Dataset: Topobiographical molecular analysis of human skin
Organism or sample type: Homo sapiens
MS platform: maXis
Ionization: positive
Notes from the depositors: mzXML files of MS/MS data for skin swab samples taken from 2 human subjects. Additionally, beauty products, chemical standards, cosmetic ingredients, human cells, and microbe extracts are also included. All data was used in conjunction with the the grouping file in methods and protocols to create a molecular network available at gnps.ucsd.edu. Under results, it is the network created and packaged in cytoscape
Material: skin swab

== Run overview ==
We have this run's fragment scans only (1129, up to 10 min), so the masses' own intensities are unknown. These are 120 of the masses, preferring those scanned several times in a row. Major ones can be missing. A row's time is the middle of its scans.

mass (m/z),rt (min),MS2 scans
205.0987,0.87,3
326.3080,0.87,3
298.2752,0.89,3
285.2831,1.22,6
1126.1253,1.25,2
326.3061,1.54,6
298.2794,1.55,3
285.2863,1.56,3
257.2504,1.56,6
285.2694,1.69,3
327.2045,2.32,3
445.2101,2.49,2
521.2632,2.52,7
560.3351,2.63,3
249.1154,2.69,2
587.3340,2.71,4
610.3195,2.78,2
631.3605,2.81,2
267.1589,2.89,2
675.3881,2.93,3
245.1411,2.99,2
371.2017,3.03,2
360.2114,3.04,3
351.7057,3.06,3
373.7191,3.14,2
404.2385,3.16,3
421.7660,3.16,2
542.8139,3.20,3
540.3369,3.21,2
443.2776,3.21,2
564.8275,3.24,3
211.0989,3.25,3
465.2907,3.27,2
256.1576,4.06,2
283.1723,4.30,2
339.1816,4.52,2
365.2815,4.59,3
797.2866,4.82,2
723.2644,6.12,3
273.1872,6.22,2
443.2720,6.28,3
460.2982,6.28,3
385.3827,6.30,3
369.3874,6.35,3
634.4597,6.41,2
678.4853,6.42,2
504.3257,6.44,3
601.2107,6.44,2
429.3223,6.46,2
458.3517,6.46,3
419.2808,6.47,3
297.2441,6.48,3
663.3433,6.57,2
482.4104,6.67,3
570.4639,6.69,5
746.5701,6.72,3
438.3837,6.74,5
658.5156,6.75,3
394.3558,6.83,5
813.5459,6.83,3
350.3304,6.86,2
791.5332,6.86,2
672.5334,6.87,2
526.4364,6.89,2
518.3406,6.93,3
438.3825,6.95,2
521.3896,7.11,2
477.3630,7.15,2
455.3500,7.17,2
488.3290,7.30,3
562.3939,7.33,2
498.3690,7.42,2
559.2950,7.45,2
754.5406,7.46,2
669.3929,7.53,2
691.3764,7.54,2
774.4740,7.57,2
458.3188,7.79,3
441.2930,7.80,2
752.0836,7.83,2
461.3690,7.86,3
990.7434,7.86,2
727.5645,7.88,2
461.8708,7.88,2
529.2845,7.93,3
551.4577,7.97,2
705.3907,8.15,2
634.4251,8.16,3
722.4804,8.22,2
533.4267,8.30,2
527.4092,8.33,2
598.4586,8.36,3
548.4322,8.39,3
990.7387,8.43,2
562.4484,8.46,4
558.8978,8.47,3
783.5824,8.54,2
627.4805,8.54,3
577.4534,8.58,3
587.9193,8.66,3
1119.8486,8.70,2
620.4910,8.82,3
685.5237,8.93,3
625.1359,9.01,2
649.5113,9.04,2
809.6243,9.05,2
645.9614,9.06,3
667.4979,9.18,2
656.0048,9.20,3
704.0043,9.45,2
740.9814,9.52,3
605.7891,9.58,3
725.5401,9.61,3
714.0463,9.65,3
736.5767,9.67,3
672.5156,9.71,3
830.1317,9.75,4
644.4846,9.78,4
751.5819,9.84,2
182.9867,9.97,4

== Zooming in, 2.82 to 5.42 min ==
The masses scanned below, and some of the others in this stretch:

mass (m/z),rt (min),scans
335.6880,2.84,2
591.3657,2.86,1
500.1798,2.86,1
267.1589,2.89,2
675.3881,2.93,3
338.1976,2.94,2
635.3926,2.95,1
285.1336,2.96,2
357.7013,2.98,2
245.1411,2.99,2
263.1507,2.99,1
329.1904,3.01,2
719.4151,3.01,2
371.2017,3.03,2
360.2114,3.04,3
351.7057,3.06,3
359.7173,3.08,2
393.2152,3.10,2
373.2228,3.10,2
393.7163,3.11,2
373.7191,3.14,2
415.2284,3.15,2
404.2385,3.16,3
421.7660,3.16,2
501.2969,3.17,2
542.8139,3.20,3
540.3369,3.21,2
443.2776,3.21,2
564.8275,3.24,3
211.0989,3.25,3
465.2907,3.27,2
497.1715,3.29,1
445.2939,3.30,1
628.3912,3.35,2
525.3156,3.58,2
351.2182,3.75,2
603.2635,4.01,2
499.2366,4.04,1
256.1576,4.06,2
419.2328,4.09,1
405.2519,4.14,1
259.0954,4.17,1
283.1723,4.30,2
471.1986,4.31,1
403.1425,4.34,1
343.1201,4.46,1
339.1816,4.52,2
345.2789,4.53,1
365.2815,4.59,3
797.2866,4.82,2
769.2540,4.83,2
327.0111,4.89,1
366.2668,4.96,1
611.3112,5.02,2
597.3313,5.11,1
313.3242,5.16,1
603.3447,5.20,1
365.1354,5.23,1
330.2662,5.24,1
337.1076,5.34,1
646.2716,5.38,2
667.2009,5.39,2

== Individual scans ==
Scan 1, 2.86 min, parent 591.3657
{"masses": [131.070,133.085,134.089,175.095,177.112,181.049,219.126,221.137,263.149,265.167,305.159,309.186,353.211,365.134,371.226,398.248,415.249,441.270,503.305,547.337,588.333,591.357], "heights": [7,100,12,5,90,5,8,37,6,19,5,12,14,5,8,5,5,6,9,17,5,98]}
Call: Tentatively HO-PEG13-OH, OCCOCCOCCOCCOCCOCCOCCOCCOCCOCCOCCOCCOCCO (C26H54O14, [M+H]+). Class: Organooxygen compounds.
Peaks: 591.357 = C26H55O14+ precursor; 503.305 = C22H47O12+; 441.270 = C20H41O10+; 415.249 = C18H39O10+; 371.226 = C16H35O9+; 353.211 = C16H33O8+; 305.159 = C14H25O7+; 263.149 = C12H23O6+; 221.137 = C10H21O5+; 181.049 = C9H9O4+; 177.112 = C8H17O4+; 175.095 = C8H15O4+; 133.085 = C6H13O3+; 131.070 = C6H11O3+
Candidates for C26H54O14 [M+H]+, with the chance of each: HO-PEG13-OH, OCCOCCOCCOCCOCCOCCOCCOCCOCCOCCOCCOCCOCCO 0.59; other 0.41

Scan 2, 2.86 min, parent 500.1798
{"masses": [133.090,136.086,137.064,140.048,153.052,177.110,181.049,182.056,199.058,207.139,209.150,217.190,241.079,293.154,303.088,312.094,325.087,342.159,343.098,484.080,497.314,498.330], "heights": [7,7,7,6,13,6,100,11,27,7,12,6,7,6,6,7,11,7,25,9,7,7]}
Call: Tentative composition C22H30NO12+.
Peaks: 343.098 = C15H19O9+; 325.087 = C15H17O8+; 312.094 = C10H18NO10+; 293.154 = C20H21O2+; 209.150 = C13H21O2+; 207.139 = C13H19O2+; 199.058 = C9H11O5+; 181.049 = C9H9O4+; 177.110 = C8H17O4+; 153.052 = C8H9O3+
Candidates for C22H26O12 [M+NH4]+, with the chance of each: 4-Hydroxy-2-methoxyphenol 1-O-(6-O-syringoyl)glucoside, COc1cc(O)ccc1OC1OC(COC(=O)c2cc(OC)c(O)c(OC)c2)C(O)C(O)C1O 0.38; COc1cc(OC2OC(COC(=O)c3cc(OC)c(O)c(OC)c3)C(O)C(O)C2O)ccc1O 0.06; other 0.56

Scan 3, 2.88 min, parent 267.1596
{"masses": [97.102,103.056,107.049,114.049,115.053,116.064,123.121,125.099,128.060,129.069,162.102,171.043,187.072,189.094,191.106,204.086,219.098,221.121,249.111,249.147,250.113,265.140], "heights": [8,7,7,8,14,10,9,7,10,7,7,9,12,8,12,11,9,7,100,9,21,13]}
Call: Tentative composition C15H23O4+. This scan alone may not settle the call.

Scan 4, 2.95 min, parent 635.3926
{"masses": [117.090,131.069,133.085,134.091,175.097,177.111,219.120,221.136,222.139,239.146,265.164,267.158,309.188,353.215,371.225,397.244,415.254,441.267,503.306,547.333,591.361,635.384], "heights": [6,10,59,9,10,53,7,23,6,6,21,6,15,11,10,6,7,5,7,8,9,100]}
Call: [M+H]+ of C28H58O15, probably HO-PEG14-OH, OCCOCCOCCOCCOCCOCCOCCOCCOCCOCCOCCOCCOCCOCCO.
Peaks: 635.384 = C28H59O15+ precursor; 591.361 = C26H55O14+; 547.333 = C24H51O13+ (*OCCOCCOCCOCCOCCOCCOCCOCCOCCOCCOCCOCCO); 503.306 = C22H47O12+ (*OCCOCCOCCOCCOCCOCCOCCOCCOCCOCCOCCO); 441.267 = C20H41O10+ (*CCOCCOCCOCCOCCOCCOCCOCCOCCOCCO); 415.254 = C18H39O10+ (*OCCOCCOCCOCCOCCOCCOCCOCCOCCO); 397.244 = C18H37O9+ (*CCOCCOCCOCCOCCOCCOCCOCCOCCO); 371.225 = C16H35O9+ (*OCCOCCOCCOCCOCCOCCOCCOCCO); 353.215 = C16H33O8+ (*CCOCCOCCOCCOCCOCCOCCOCCO); 309.188 = C14H29O7+ (*CCOCCOCCOCCOCCOCCOCCO); 267.158 = C15H23O4+; 265.164 = C12H25O6+ (*CCOCCOCCOCCOCCOCCO); 239.146 = C10H23O6+ (*OCCOCCOCCOCCOCCO); 221.136 = C10H21O5+ (*CCOCCOCCOCCOCCO); 219.120 = C10H19O5+; 177.111 = C8H17O4+ (*CCOCCOCCOCCO); 175.097 = C8H15O4+; 133.085 = C6H13O3+ (*CCOCCOCCO); 131.069 = C6H11O3+; 117.090 = C6H13O2+
Candidates for C28H58O15 [M+H]+, with the chance of each: HO-PEG14-OH, OCCOCCOCCOCCOCCOCCOCCOCCOCCOCCOCCOCCOCCOCCO 0.82; other 0.18

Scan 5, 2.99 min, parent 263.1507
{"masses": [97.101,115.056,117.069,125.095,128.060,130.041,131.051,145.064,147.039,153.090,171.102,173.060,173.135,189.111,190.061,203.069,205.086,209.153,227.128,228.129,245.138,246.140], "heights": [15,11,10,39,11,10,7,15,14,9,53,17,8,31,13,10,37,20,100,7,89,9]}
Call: Tentatively the lipid MG 9:1;O2 (C12H22O6, [M+H]+).
Peaks: 245.138 = C12H21O5+; 227.128 = C12H19O4+; 189.111 = C9H17O4+; 171.102 = C9H15O3+; 153.090 = C9H13O2+; 145.064 = C10H9O+; 125.095 = C8H13O+; 117.069 = C9H9+; 97.101 = C7H13+

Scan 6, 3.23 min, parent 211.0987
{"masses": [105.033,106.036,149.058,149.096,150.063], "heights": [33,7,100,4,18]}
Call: [M+H]+ of C11H14O4, probably 2-(2-Hydroxyethoxy)ethyl benzoate, O=C(OCCOCCO)c1ccccc1. Class: Benzene and substituted derivatives.
Peaks: 149.058 = C9H9O2+ (*CCOC(=O)c1ccccc1); 105.033 = C7H5O+ benzoyl
Candidates for C11H14O4 [M+H]+, with the chance of each: 2-(2-Hydroxyethoxy)ethyl benzoate, O=C(OCCOCCO)c1ccccc1 0.75; other 0.25

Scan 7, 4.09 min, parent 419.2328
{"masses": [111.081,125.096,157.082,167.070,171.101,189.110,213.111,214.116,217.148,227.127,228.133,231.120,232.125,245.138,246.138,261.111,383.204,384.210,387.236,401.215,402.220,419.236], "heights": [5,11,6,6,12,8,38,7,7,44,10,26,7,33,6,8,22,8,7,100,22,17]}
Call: Tentative composition C20H35O9+.
Peaks: 401.215 = C20H33O8+; 383.204 = C20H31O7+; 245.138 = C12H21O5+; 231.120 = C11H19O5+; 227.127 = C12H19O4+; 213.111 = C11H17O4+; 189.110 = C9H17O4+; 171.101 = C9H15O3+; 167.070 = C9H11O3+; 125.096 = C8H13O+; 111.081 = C7H11O+

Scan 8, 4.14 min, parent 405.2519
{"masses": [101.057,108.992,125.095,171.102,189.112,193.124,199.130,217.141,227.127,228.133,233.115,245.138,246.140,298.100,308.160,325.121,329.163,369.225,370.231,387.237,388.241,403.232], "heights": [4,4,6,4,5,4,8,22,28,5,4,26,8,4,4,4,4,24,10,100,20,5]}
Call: Tentative composition C20H37O8+.
Peaks: 387.237 = C20H35O7+; 369.225 = C20H33O6+; 245.138 = C12H21O5+; 227.127 = C12H19O4+; 217.141 = C11H21O4+; 199.130 = C11H19O3+; 189.112 = C9H17O4+; 171.102 = C9H15O3+; 125.095 = C8H13O+

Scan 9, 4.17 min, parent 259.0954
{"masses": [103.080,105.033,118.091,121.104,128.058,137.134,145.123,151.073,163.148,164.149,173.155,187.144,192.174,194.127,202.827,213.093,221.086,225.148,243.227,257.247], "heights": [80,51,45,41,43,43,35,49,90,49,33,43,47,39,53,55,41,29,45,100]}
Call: Tentative composition C13H16NaO4+. This ion alone may not settle the call. Much of the strong signal is not assigned to this ion.

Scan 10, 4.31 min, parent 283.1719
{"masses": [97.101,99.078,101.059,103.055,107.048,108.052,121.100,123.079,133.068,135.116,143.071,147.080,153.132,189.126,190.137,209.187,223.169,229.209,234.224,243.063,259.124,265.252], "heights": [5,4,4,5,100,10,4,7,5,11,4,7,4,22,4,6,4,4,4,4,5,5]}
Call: Tentative composition C19H23O2+. This scan alone may not settle the call.
Peaks: 189.126 = C13H17O+; 147.080 = C10H11O+; 135.116 = C10H15+; 123.079 = C8H11O+; 107.048 = C7H7O+; 103.055 = C8H7+; 97.101 = C7H13+

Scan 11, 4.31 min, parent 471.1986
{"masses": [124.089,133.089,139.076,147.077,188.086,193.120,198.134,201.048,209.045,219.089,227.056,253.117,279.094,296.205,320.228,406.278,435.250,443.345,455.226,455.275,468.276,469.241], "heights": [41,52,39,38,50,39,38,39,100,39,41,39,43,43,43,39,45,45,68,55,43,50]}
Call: Tentative composition C21H36KO9+. This ion alone may not settle the call.

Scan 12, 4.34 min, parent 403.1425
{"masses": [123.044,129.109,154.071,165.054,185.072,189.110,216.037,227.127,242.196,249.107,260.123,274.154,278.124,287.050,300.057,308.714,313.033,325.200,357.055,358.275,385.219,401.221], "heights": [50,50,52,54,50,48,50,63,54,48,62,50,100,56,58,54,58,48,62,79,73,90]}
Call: Tentative composition C21H23O8+. This scan alone may not settle the call.

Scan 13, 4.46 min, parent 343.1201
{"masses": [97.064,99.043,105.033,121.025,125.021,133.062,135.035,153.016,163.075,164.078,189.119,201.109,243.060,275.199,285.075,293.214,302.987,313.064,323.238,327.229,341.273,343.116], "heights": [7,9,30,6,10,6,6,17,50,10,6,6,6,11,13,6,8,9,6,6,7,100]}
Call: Tentative composition C19H19O6+. This scan alone may not settle the call.

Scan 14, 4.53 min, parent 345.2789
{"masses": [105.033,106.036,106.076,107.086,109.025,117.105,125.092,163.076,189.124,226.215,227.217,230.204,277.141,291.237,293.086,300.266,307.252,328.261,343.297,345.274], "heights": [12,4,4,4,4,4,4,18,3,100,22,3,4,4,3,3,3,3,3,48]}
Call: Likely CCCCCCCCCCCC(=O)NCCN(CCO)CC(=O)O or a close isomer (C18H36N2O4, [M+H]+).
Peaks: 345.274 = C18H37N2O4+ precursor; 226.215 = C14H28NO+; 163.076 = C10H11O2+; 107.086 = C8H11+; 105.033 = C7H5O+

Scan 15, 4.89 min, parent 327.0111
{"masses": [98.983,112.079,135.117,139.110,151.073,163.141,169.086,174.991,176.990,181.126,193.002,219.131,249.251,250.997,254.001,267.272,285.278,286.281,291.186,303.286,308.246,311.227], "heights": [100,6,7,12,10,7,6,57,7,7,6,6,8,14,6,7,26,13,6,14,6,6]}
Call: Tentatively Tris(1-chloro-2-propyl)phosphate, CC(CCl)OP(=O)(OC(C)CCl)OC(C)CCl or a related isomer (C9H18Cl3O4P, [M+H]+). Class: Organic phosphoric acids and derivatives.
Peaks: 139.110 = C9H15O+
Candidates for C9H18Cl3O4P [M+H]+, with the chance of each: Tris(1-chloro-2-propyl)phosphate, CC(CCl)OP(=O)(OC(C)CCl)OC(C)CCl 0.20; Tris(2-chloropropyl) phosphate, CC(Cl)COP(=O)(OCC(C)Cl)OCC(C)Cl 0.08; bis(1-chloropropan-2-yl) 2-chloropropyl phosphate, CC(Cl)COP(=O)(OC(C)CCl)OC(C)CCl 0.03; other 0.69

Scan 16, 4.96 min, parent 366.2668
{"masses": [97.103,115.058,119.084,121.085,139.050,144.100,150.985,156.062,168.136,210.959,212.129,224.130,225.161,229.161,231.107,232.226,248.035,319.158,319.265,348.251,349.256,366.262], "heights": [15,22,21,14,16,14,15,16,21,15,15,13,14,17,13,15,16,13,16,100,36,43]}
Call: Tentative composition C21H36NO4+. This scan alone may not settle the call.
Peaks: 366.262 = C21H36NO4+ precursor; 348.251 = C21H34NO3+; 232.226 = C13H30NO2+; 212.129 = C11H18NO3+; 168.136 = C10H18NO+; 144.100 = C7H14NO2+; 121.085 = C5H13O3+; 119.084 = C9H11+

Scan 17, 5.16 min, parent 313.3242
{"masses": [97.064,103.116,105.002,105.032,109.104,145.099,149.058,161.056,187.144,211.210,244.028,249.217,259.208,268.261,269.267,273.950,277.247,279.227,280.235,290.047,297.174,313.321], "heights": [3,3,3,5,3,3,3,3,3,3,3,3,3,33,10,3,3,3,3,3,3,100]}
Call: Tentative composition C19H41N2O+.
Peaks: 313.321 = C19H41N2O+ precursor; 268.261 = C17H34NO+; 97.064 = C6H9O+
Candidates for C19H40N2O [M+H]+, with the chance of each: N-[3-(dimethylamino)propyl]tetradecanamide, CCCCCCCCCCCCCC(=O)NCCCN(C)C 0.25; other 0.75

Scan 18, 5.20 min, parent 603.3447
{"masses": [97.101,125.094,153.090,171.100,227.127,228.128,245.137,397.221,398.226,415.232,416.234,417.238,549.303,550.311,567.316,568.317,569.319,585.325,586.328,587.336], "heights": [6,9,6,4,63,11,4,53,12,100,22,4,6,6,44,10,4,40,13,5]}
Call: Tentative composition C30H51O12+.
Peaks: 585.325 = C30H49O11+; 567.316 = C30H47O10+; 549.303 = C30H45O9+; 415.232 = C21H35O8+; 397.221 = C21H33O7+; 227.127 = C12H19O4+; 171.100 = C9H15O3+; 153.090 = C9H13O2+; 125.094 = C8H13O+; 97.101 = C7H13+

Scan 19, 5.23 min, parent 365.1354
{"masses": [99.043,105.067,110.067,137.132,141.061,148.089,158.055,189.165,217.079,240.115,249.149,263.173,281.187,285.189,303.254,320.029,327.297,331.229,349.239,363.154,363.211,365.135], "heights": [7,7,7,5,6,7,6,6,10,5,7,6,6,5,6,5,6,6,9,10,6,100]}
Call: Ion formula C20H22NaO5+; adduct and structure open. This ion alone may not settle the call.

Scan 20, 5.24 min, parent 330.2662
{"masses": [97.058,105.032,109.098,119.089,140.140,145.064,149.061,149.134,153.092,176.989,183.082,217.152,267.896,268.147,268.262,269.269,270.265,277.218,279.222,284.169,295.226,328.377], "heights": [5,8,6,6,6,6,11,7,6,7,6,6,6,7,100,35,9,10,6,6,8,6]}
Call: Tentative composition C18H36NO4+. This scan alone may not settle the call.
Peaks: 295.226 = C18H31O3+; 268.262 = C17H34NO+; 153.092 = C9H13O2+; 149.061 = C9H9O2+; 145.064 = C10H9O+; 105.032 = C7H5O+

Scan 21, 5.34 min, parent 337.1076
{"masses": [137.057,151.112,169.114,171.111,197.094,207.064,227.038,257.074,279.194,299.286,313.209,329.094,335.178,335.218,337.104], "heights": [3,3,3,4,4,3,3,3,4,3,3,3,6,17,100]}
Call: Tentative composition C18H18NaO5+. This ion alone may not settle the call.

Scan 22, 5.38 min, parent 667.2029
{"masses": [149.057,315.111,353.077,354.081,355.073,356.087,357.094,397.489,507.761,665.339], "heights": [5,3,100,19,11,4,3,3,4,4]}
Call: Tentative composition C32H36NaO14+. This scan alone may not settle the call.
Peaks: 149.057 = C7H10NaO2+

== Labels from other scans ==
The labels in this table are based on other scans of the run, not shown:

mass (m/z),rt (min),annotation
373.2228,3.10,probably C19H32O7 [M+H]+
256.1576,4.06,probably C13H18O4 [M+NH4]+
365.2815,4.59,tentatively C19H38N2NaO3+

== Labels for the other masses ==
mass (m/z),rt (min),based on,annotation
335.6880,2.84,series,"likely an ethoxylated polymer, one of a series 44.026 Da apart in neutral mass"
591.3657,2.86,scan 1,"tentatively HO-PEG13-OH, C26H54O14 [M+H]+, usually a lab contaminant"
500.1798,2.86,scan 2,tentatively C22H30NO12+
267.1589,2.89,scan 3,tentatively C15H23O4+
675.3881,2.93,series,"likely an ethoxylated polymer, one of a series 44.026 Da apart in neutral mass"
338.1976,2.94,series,"likely an ethoxylated polymer, one of a series 44.026 Da apart in neutral mass"
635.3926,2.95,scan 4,"likely HO-PEG14-OH, C28H58O15 [M+H]+, usually a lab contaminant"
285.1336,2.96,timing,probably [M+Na]+ of the molecule that gives 263.1507 (tentatively MG 9:1;O2)
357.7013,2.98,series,"likely an ethoxylated polymer, one of a series 44.026 Da apart in neutral mass"
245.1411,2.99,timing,probably [M+H-H2O]+ of the molecule that gives 263.1507 (tentatively MG 9:1;O2)
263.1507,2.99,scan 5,"tentatively MG 9:1;O2, C12H22O6 [M+H]+"
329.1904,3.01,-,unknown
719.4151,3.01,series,"likely an ethoxylated polymer, one of a series 44.026 Da apart in neutral mass"
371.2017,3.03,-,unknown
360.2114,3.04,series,"likely an ethoxylated polymer, one of a series 44.026 Da apart in neutral mass"
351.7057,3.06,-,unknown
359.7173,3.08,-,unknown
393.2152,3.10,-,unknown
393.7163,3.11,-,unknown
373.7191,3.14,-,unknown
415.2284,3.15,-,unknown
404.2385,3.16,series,"likely an ethoxylated polymer, one of a series 44.026 Da apart in neutral mass"
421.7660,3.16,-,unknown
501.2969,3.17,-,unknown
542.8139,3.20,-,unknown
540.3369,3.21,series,"likely an ethoxylated polymer, one of a series 44.026 Da apart in neutral mass"
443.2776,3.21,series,"likely an ethoxylated polymer, one of a series 44.026 Da apart in neutral mass"
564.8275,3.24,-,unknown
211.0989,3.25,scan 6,"likely 2-(2-Hydroxyethoxy)ethyl benzoate, C11H14O4 [M+H]+, usually a lab contaminant"
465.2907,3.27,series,"likely an ethoxylated polymer, one of a series 44.026 Da apart in neutral mass"
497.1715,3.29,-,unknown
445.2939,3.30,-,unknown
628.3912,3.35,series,"likely an ethoxylated polymer, one of a series 44.026 Da apart in neutral mass"
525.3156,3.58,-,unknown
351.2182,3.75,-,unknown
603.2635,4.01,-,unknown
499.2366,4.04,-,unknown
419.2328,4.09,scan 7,tentatively C20H35O9+
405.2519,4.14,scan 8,tentatively C20H37O8+
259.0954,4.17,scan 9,tentatively C13H16NaO4+ (the spectrum may be mixed)
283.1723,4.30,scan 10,tentatively C19H23O2+
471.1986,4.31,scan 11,tentatively C21H36KO9+
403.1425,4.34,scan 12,tentatively C21H23O8+
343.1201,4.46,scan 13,tentatively C19H19O6+
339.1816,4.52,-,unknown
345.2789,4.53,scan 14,"likely CCCCCCCCCCCC(=O)NCCN(CCO)CC(=O)O or an isomer, C18H36N2O4 [M+H]+, usually a lab contaminant"
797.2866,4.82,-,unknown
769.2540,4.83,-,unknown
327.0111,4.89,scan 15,"tentatively Tris(1-chloro-2-propyl)phosphate or an isomer, C9H18Cl3O4P [M+H]+, usually a lab contaminant"
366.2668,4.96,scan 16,tentatively C21H36NO4+
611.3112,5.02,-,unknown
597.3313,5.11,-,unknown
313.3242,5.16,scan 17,tentatively C19H41N2O+
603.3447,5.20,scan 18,tentatively C30H51O12+
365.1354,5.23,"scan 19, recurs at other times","probably C20H22NaO5+ (perhaps background, or a peak's tail)"
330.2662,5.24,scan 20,tentatively C18H36NO4+
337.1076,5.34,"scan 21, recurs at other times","tentatively C18H18NaO5+ (perhaps background, or a peak's tail)"
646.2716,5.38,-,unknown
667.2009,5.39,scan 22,tentatively C32H36NaO14+

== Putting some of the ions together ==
- At 2.99 min, 3 masses probably come from one molecule, tentatively MG 9:1;O2 (C12H22O6): 263.1507 [M+H]+, 285.1336 [M+Na]+ and 245.1411 [M+H-H2O]+.